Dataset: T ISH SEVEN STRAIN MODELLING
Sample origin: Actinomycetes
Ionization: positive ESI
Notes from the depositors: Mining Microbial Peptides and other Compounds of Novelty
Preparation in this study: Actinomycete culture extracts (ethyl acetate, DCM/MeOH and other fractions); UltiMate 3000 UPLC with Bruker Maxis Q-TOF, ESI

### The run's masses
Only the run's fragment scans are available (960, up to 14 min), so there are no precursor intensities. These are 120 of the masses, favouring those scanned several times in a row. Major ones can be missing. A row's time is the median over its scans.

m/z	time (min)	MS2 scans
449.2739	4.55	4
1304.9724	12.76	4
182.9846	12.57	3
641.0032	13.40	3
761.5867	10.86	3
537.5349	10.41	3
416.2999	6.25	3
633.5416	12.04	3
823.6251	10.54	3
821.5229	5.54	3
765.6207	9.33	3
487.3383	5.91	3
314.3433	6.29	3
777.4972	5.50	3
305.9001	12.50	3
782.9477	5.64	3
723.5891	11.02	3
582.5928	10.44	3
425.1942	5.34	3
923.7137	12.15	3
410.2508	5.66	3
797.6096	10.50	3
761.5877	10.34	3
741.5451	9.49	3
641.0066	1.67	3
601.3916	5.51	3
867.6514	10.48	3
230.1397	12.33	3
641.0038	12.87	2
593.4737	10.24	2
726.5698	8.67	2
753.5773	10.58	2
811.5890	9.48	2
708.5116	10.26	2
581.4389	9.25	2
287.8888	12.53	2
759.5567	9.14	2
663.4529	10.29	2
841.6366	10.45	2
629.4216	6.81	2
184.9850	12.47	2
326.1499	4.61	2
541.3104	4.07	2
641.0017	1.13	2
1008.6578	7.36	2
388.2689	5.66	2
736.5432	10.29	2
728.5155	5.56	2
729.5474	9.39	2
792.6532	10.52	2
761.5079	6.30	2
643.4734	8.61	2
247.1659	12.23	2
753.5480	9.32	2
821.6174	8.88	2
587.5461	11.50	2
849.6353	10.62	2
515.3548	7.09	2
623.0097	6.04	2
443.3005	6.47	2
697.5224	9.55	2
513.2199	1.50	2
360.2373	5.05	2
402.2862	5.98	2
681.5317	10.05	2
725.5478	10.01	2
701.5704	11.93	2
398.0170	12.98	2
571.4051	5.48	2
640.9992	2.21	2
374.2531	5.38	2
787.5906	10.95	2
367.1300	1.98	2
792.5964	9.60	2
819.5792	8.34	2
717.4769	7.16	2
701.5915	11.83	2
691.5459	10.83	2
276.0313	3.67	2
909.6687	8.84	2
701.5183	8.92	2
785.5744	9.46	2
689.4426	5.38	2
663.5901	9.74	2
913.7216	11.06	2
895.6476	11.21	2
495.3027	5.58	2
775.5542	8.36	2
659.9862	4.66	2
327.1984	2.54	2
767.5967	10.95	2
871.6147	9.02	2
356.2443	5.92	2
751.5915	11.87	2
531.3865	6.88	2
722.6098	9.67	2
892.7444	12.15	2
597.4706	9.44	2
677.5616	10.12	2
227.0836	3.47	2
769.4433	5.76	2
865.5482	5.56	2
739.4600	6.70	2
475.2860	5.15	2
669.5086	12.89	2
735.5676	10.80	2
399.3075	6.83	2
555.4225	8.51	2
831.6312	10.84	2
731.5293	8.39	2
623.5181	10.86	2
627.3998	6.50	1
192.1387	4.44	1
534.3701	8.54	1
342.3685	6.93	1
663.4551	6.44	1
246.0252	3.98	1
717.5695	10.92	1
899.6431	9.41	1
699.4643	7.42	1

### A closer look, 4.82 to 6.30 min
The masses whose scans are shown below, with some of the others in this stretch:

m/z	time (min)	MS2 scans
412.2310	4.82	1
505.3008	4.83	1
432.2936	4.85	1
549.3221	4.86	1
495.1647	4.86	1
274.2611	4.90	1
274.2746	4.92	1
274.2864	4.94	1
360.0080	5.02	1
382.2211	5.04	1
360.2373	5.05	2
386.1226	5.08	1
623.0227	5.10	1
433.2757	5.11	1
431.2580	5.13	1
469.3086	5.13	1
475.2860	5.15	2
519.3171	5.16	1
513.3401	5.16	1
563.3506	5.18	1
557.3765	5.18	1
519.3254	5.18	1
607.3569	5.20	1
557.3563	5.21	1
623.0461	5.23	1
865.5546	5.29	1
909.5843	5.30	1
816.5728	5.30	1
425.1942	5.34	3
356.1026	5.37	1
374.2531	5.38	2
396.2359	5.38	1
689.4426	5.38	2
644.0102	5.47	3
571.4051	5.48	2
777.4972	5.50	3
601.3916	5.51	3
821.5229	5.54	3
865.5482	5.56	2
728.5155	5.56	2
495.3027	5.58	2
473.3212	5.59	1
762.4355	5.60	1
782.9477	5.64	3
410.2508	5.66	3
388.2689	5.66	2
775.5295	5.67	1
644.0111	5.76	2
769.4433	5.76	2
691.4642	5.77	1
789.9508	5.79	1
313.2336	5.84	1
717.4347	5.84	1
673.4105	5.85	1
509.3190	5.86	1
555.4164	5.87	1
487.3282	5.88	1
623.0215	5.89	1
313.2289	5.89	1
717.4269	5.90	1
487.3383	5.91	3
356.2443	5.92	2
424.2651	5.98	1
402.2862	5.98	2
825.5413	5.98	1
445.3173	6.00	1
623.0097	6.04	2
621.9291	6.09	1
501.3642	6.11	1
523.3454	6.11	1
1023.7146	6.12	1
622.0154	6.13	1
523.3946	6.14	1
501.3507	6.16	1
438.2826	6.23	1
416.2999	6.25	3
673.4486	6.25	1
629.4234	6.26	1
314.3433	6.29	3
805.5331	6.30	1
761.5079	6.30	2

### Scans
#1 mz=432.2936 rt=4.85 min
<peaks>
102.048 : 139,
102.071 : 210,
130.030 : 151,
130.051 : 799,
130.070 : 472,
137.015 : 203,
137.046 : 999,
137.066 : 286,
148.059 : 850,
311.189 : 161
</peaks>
Not annotated.

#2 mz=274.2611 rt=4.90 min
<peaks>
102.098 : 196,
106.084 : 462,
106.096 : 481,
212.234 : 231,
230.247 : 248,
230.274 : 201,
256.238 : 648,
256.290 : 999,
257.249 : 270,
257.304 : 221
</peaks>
Low-mass fragments fit 106.096 C3H12N3O+.

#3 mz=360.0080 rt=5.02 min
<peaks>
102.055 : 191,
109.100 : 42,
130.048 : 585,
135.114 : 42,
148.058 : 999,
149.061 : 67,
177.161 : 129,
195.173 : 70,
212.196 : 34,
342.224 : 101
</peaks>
Ion formula probably C13H15BrNO6+. Some main peaks are unassigned, so the spectrum may be mixed.

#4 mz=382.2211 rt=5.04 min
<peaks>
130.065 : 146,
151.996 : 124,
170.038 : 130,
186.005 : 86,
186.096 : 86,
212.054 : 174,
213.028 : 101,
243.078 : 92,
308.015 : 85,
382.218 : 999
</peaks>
The ion is C18H33NNaO6+. Another ion of the same compound would help confirm this.

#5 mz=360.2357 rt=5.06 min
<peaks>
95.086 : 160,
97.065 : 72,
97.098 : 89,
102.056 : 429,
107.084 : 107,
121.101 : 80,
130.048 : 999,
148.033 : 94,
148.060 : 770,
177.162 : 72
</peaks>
C18H34NO6+; most likely C18H33NO6 as [M+H]+. No structure assigned. Confidence 0.94. Likely class: Carboxylic acids and derivatives.
Structure candidates for C18H33NO6 [M+H]+, most likely first:
  3-hydroxytridecanoyl glutamic acid, CCCCCCCCCCC(O)CC(=O)NC(CCC(=O)O)C(=O)O (in silico): 0.12
  other: 0.88

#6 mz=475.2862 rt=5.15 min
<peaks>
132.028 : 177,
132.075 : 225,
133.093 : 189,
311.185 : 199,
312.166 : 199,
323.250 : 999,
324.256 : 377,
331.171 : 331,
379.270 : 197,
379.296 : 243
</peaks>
Unknown.

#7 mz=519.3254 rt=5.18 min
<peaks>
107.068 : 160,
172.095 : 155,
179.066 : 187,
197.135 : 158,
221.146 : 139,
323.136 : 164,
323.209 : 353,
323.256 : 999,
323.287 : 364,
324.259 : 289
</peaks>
No annotation.

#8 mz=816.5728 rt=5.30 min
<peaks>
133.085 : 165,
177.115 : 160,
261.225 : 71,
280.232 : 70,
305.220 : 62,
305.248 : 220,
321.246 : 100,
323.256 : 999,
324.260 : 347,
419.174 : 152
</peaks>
Ion formula probably C44H83NO10P+. Confidence 0.56. Likely class: Glycerophospholipids.

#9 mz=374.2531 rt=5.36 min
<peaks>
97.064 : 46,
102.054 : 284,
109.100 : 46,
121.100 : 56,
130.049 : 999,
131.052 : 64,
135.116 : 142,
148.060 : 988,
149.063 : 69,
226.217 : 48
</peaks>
C19H36NO6+; most likely C19H35NO6 as [M+H]+. No structure assigned. Confidence 0.97. Likely class: Carboxylic acids and derivatives.
Structure candidates for C19H35NO6 [M+H]+, most likely first:
  3-hydroxytetradecanoyl glutamic acid, CCCCCCCCCCCC(O)CC(=O)NC(CCC(=O)O)C(=O)O (in silico): 0.12
  other: 0.88

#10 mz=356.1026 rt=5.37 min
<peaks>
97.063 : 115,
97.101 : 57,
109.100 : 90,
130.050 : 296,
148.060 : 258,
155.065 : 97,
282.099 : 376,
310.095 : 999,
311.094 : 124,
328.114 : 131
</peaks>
Losses from the precursor: CH2O2 to 310.095. Ion formula probably C21H14N3O3+.

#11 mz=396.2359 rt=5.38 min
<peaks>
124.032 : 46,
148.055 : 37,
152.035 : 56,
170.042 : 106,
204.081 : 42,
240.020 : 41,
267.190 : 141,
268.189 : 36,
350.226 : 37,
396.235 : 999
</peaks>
Appears at about the same time as scan 9, and the two masses fit one molecule, C19H35NO6, as [M+H]+ there and [M+Na]+ here. The ion is then C19H35NNaO6+.

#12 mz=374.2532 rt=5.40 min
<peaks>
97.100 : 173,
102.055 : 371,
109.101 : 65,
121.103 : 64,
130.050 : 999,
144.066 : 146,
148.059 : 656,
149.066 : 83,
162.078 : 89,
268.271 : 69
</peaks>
C19H36NO6+; most likely C19H35NO6 as [M+H]+. No structure assigned. Confidence 0.81. Likely class: Carboxylic acids and derivatives.

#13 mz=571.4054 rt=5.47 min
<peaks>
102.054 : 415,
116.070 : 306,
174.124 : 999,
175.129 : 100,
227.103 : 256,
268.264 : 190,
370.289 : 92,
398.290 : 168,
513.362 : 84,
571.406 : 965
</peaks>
Low-mass fragments fit 116.070 C5H10NO2+, 102.054 C4H8NO2+.

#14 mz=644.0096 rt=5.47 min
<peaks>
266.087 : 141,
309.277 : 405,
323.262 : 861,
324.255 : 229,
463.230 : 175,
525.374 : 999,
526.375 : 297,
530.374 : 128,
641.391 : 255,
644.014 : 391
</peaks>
Unknown.

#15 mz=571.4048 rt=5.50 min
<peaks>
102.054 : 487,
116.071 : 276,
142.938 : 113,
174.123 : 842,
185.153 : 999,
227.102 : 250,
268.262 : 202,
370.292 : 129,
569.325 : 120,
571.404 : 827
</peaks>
Low-mass fragments fit 116.071 C5H10NO2+, 102.054 C4H8NO2+.

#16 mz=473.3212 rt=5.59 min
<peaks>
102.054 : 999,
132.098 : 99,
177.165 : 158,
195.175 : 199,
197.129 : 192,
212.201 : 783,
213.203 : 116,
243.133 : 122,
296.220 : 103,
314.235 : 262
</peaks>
C24H45N2O7+; most likely C24H44N2O7 as [M+H]+. No structure assigned. Confidence 0.90. Likely class: Carboxylic acids and derivatives.
Structure candidates for C24H44N2O7 [M+H]+, most likely first:
  CCCCCCCCCCC(O)CC(=O)NC(CCC(=O)O)C(=O)NC(CC(C)C)C(=O)O (in silico): 0.06
  CCCCCCCCCCC(O)CC(=O)NC(CCC(=O)O)C(=O)NC(C(=O)O)C(C)CC (in silico): 0.04
  other: 0.90

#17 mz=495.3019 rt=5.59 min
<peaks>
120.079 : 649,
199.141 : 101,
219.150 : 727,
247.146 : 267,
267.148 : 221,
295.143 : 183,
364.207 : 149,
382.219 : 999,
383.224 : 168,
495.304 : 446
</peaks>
Comes out with scan 16, and together they fit one molecule, C24H44N2O7, as [M+H]+ there and [M+Na]+ here. So this ion is probably C24H44N2NaO7+.

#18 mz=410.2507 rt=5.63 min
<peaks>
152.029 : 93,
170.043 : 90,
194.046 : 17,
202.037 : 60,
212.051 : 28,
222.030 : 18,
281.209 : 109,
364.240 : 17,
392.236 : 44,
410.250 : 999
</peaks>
Losses from the precursor: C5H7NO3 to 281.209. Assigned ions: 212.051 C7H11NNaO5+, 170.043 C5H9NNaO4+. C20H37NNaO6+; most likely C20H37NO6 as [M+Na]+. No structure assigned.

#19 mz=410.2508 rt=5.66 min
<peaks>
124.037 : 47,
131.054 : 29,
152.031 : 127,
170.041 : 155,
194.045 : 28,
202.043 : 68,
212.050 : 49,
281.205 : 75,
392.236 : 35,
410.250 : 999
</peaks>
Peaks explained: 170.041 C5H9NNaO4+, 152.031 C5H7NNaO3+. C20H37NNaO6+; most likely C20H37NO6 as [M+Na]+. No structure assigned. Confidence 0.79. Likely class: Carboxylic acids and derivatives.
Structure candidates for C20H37NO6 [M+Na]+, most likely first:
  CCCCCCCCCCCCC(O)CC(=O)NC(CCC(=O)O)C(=O)O (in silico): 0.21
  other: 0.79

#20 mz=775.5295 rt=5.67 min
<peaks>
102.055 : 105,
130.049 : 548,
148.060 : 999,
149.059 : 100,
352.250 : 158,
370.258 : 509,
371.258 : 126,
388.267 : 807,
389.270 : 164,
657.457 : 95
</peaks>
Comes out with scan 18, and together they fit one molecule, C20H37NO6, as [M+Na]+ there and [2M+H]+ here. The ion is then C40H75N2O12+.

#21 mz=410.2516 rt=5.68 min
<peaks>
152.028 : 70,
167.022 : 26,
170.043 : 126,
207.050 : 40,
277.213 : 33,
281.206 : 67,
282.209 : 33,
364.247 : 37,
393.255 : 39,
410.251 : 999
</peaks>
Losses from the precursor: CH2O2 to 364.247. Ion formula probably C20H37NNaO6+.

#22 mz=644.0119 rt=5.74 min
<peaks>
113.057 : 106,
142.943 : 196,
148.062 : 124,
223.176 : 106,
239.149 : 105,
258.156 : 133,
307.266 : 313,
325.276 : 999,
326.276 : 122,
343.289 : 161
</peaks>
Not annotated.

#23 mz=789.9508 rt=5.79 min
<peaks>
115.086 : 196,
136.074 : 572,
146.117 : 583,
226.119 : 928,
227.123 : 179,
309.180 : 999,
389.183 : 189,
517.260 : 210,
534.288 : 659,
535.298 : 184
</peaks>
Low-mass fragments fit 115.086 C5H11N2O+.

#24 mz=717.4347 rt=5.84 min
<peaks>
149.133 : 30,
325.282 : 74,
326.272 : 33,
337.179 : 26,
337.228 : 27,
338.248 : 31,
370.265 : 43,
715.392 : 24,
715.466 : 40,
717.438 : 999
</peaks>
Low-mass fragments fit 149.133 C11H17+.

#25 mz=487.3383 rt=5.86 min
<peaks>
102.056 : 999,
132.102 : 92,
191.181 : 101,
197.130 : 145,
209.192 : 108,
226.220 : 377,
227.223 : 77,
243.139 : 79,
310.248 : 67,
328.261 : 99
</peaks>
Ion formula probably C25H47N2O7+. Confidence 0.58.
Structure candidates for C25H46N2O7 [M+H]+, most likely first:
  Gageotetrin A, CCC(C)CCCCCCCC(O)CC(=O)NC(CCC(=O)O)C(=O)NC(CC(C)C)C(=O)O: 0.22
  O=C(O)CCCCCCCCCCCCCCCCC(=O)NC(CCC(=O)NCCO)C(=O)O: 0.05
  other: 0.73

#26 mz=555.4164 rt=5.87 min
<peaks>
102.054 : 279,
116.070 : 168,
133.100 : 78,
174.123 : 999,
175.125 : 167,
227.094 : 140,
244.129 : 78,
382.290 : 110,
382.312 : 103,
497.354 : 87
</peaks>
Low-mass fragments fit 116.070 C5H10NO2+, 102.054 C4H8NO2+.

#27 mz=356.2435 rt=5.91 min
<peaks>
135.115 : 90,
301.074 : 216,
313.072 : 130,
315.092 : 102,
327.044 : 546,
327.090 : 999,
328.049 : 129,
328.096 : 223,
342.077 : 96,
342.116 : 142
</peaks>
Ion formula probably C19H34NO5+. Some main peaks are unassigned, so the spectrum may be mixed.

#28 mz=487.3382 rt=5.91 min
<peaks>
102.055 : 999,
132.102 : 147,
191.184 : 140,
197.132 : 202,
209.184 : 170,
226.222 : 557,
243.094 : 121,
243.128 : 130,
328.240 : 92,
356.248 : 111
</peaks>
Ion formula probably C25H47N2O7+. Confidence 0.55.
Structure candidates for C25H46N2O7 [M+H]+, most likely first:
  Gageotetrin A, CCC(C)CCCCCCCC(O)CC(=O)NC(CCC(=O)O)C(=O)NC(CC(C)C)C(=O)O: 0.21
  other: 0.79

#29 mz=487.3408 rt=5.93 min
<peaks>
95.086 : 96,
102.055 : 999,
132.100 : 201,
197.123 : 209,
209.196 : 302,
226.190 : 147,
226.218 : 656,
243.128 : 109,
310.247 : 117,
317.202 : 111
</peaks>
Low-mass fragments fit 102.055 C4H8NO2+, 95.086 C7H11+.

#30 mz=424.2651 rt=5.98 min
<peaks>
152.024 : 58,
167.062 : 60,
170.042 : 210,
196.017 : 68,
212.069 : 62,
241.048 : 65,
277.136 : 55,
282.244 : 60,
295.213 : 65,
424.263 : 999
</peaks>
The ion is C21H39NNaO6+. Another ion of the same compound would help confirm this.

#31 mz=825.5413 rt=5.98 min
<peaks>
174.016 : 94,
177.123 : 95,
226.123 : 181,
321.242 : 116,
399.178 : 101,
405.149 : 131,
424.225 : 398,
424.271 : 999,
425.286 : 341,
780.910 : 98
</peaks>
C42H78N2NaO12+; most likely C21H39NO6 as [2M+Na]+. No structure assigned. Confidence 0.90. Likely class: Carboxylic acids and derivatives. Another ion of the same compound would help confirm this.

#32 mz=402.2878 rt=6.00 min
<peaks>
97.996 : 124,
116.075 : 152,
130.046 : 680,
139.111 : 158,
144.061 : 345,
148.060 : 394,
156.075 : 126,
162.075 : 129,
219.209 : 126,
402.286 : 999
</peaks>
Comes out with scan 31, and the two masses fit one molecule, C21H39NO6, as [2M+Na]+ there and [M+H]+ here. So this ion is probably C21H40NO6+.

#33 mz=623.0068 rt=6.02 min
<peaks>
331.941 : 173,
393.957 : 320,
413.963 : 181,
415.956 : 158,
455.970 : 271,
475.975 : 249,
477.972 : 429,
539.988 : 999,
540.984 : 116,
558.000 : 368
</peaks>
Likely inorganic or metal-containing ion. Confidence 0.80.

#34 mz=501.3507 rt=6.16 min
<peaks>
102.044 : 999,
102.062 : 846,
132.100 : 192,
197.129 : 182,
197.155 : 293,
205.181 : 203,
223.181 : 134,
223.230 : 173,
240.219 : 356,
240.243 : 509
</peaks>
C26H49N2O7+; most likely C26H48N2O7 as [M+H]+. No structure assigned. A better scan would help confirm this. Confidence 0.79.

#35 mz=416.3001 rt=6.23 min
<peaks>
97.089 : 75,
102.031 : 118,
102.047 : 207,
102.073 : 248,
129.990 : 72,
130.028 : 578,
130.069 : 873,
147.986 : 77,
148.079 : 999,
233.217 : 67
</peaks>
Ion formula probably C22H42NO6+. A better scan would help confirm this. Some main peaks are unassigned, so the spectrum may be mixed.

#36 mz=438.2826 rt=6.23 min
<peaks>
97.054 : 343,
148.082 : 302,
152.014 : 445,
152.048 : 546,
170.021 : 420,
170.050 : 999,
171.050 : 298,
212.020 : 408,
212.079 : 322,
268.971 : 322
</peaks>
Ion formula probably C22H41NNaO6+. Another ion of the same compound would help confirm this.

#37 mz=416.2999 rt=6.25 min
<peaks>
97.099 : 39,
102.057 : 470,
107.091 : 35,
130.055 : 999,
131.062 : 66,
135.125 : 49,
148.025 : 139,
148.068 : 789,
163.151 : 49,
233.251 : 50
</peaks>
Ion formula probably C22H42NO6+. Some main peaks are unassigned, so the spectrum may be mixed.

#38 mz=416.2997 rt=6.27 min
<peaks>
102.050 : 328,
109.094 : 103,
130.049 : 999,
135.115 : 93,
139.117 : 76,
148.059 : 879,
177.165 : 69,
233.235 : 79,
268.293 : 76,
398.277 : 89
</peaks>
Assigned product ions: 177.165 C13H21+, 148.059 C5H10NO4+, 130.049 C5H8NO3+. C22H42NO6+; most likely C22H41NO6 as [M+H]+. No structure assigned. Confidence 0.81. Likely class: Carboxylic acids and derivatives.
Structure candidates for C22H41NO6 [M+H]+, most likely first:
  CCCCCCCCCCCCCCC(O)CC(=O)NC(CCC(=O)O)C(=O)O (in silico): 0.11
  other: 0.89

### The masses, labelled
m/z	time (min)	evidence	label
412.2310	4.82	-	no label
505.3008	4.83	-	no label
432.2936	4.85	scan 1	no label
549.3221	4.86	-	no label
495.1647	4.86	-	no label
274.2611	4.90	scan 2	no label
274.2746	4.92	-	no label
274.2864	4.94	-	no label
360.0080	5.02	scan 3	tentatively C13H15BrNO6+ (the spectrum may be mixed)
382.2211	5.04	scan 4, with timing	probably [M+Na]+ of the molecule that gives 360.2373 (C18H33NO6)
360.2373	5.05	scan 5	probably C18H33NO6 [M+H]+
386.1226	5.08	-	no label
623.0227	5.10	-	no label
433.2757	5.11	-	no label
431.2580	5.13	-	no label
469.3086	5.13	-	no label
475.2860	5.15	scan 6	no label
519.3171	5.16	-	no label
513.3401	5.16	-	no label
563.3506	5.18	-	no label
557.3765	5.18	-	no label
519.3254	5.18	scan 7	no label
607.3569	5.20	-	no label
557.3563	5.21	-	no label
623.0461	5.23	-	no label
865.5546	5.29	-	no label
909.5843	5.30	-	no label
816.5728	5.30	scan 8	tentatively C44H83NO10P+
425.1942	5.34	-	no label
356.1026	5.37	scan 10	tentatively C21H14N3O3+
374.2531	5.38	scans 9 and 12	probably C19H35NO6 [M+H]+
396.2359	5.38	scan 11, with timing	probably [M+Na]+ of the molecule that gives 374.2531 (C19H35NO6)
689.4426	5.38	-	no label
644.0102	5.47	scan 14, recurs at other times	no label (perhaps background, or a peak's tail)
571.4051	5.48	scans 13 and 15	no label
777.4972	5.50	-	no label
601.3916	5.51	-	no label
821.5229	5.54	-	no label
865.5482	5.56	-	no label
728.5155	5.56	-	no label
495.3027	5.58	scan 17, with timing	probably [M+Na]+ of the molecule that gives 473.3212 (C24H44N2O7)
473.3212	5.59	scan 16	probably C24H44N2O7 [M+H]+
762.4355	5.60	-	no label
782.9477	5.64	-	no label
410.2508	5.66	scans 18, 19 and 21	probably C20H37NO6 [M+Na]+
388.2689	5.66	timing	probably [M+H]+ of the molecule that gives 410.2508 (C20H37NO6)
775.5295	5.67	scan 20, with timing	probably [2M+H]+ of the molecule that gives 410.2508 (C20H37NO6)
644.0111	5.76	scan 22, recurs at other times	no label (perhaps background, or a peak's tail)
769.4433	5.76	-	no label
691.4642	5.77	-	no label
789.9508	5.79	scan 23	no label
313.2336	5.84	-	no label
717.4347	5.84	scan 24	no label
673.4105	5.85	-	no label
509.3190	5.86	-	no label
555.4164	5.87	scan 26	no label
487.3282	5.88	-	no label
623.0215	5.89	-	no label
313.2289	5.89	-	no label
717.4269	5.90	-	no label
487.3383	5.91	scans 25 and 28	tentatively C25H47N2O7+
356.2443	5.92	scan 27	tentatively C19H34NO5+ (the spectrum may be mixed)
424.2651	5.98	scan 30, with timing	probably [M+Na]+ of the molecule that gives 825.5413 (C21H39NO6)
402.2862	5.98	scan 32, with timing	probably [M+H]+ of the molecule that gives 825.5413 (C21H39NO6)
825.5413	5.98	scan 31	probably C21H39NO6 [2M+Na]+
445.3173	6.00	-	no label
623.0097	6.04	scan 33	probably an inorganic or metal-containing ion
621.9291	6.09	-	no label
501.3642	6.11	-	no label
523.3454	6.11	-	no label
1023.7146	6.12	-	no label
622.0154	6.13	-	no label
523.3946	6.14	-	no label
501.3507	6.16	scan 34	probably C26H48N2O7 [M+H]+
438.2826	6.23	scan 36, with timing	probably [M+Na]+ of the molecule that gives 416.2999 (C22H41NO6)
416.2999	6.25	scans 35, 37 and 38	probably C22H41NO6 [M+H]+
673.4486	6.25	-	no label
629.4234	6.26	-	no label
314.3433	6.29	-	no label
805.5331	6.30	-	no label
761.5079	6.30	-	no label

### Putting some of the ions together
- At 5.05 min, 2 masses probably come from one molecule, C18H33NO6: 360.2373 [M+H]+ and 382.2211 [M+Na]+.
- At 5.38 min, 2 masses probably come from one molecule, C19H35NO6: 374.2531 [M+H]+ and 396.2359 [M+Na]+.
- At 5.59 min, 2 masses probably come from one molecule, C24H44N2O7: 473.3212 [M+H]+ and 495.3027 [M+Na]+.
- At 5.66 min, 3 masses probably come from one molecule, C20H37NO6: 410.2508 [M+Na]+, 388.2689 [M+H]+ and 775.5295 [2M+H]+.
- At 5.98 min, 3 masses probably come from one molecule, C21H39NO6: 825.5413 [2M+Na]+, 402.2862 [M+H]+ and 424.2651 [M+Na]+.
- At 6.25 min, 2 masses probably come from one molecule, C22H41NO6: 416.2999 [M+H]+ and 438.2826 [M+Na]+.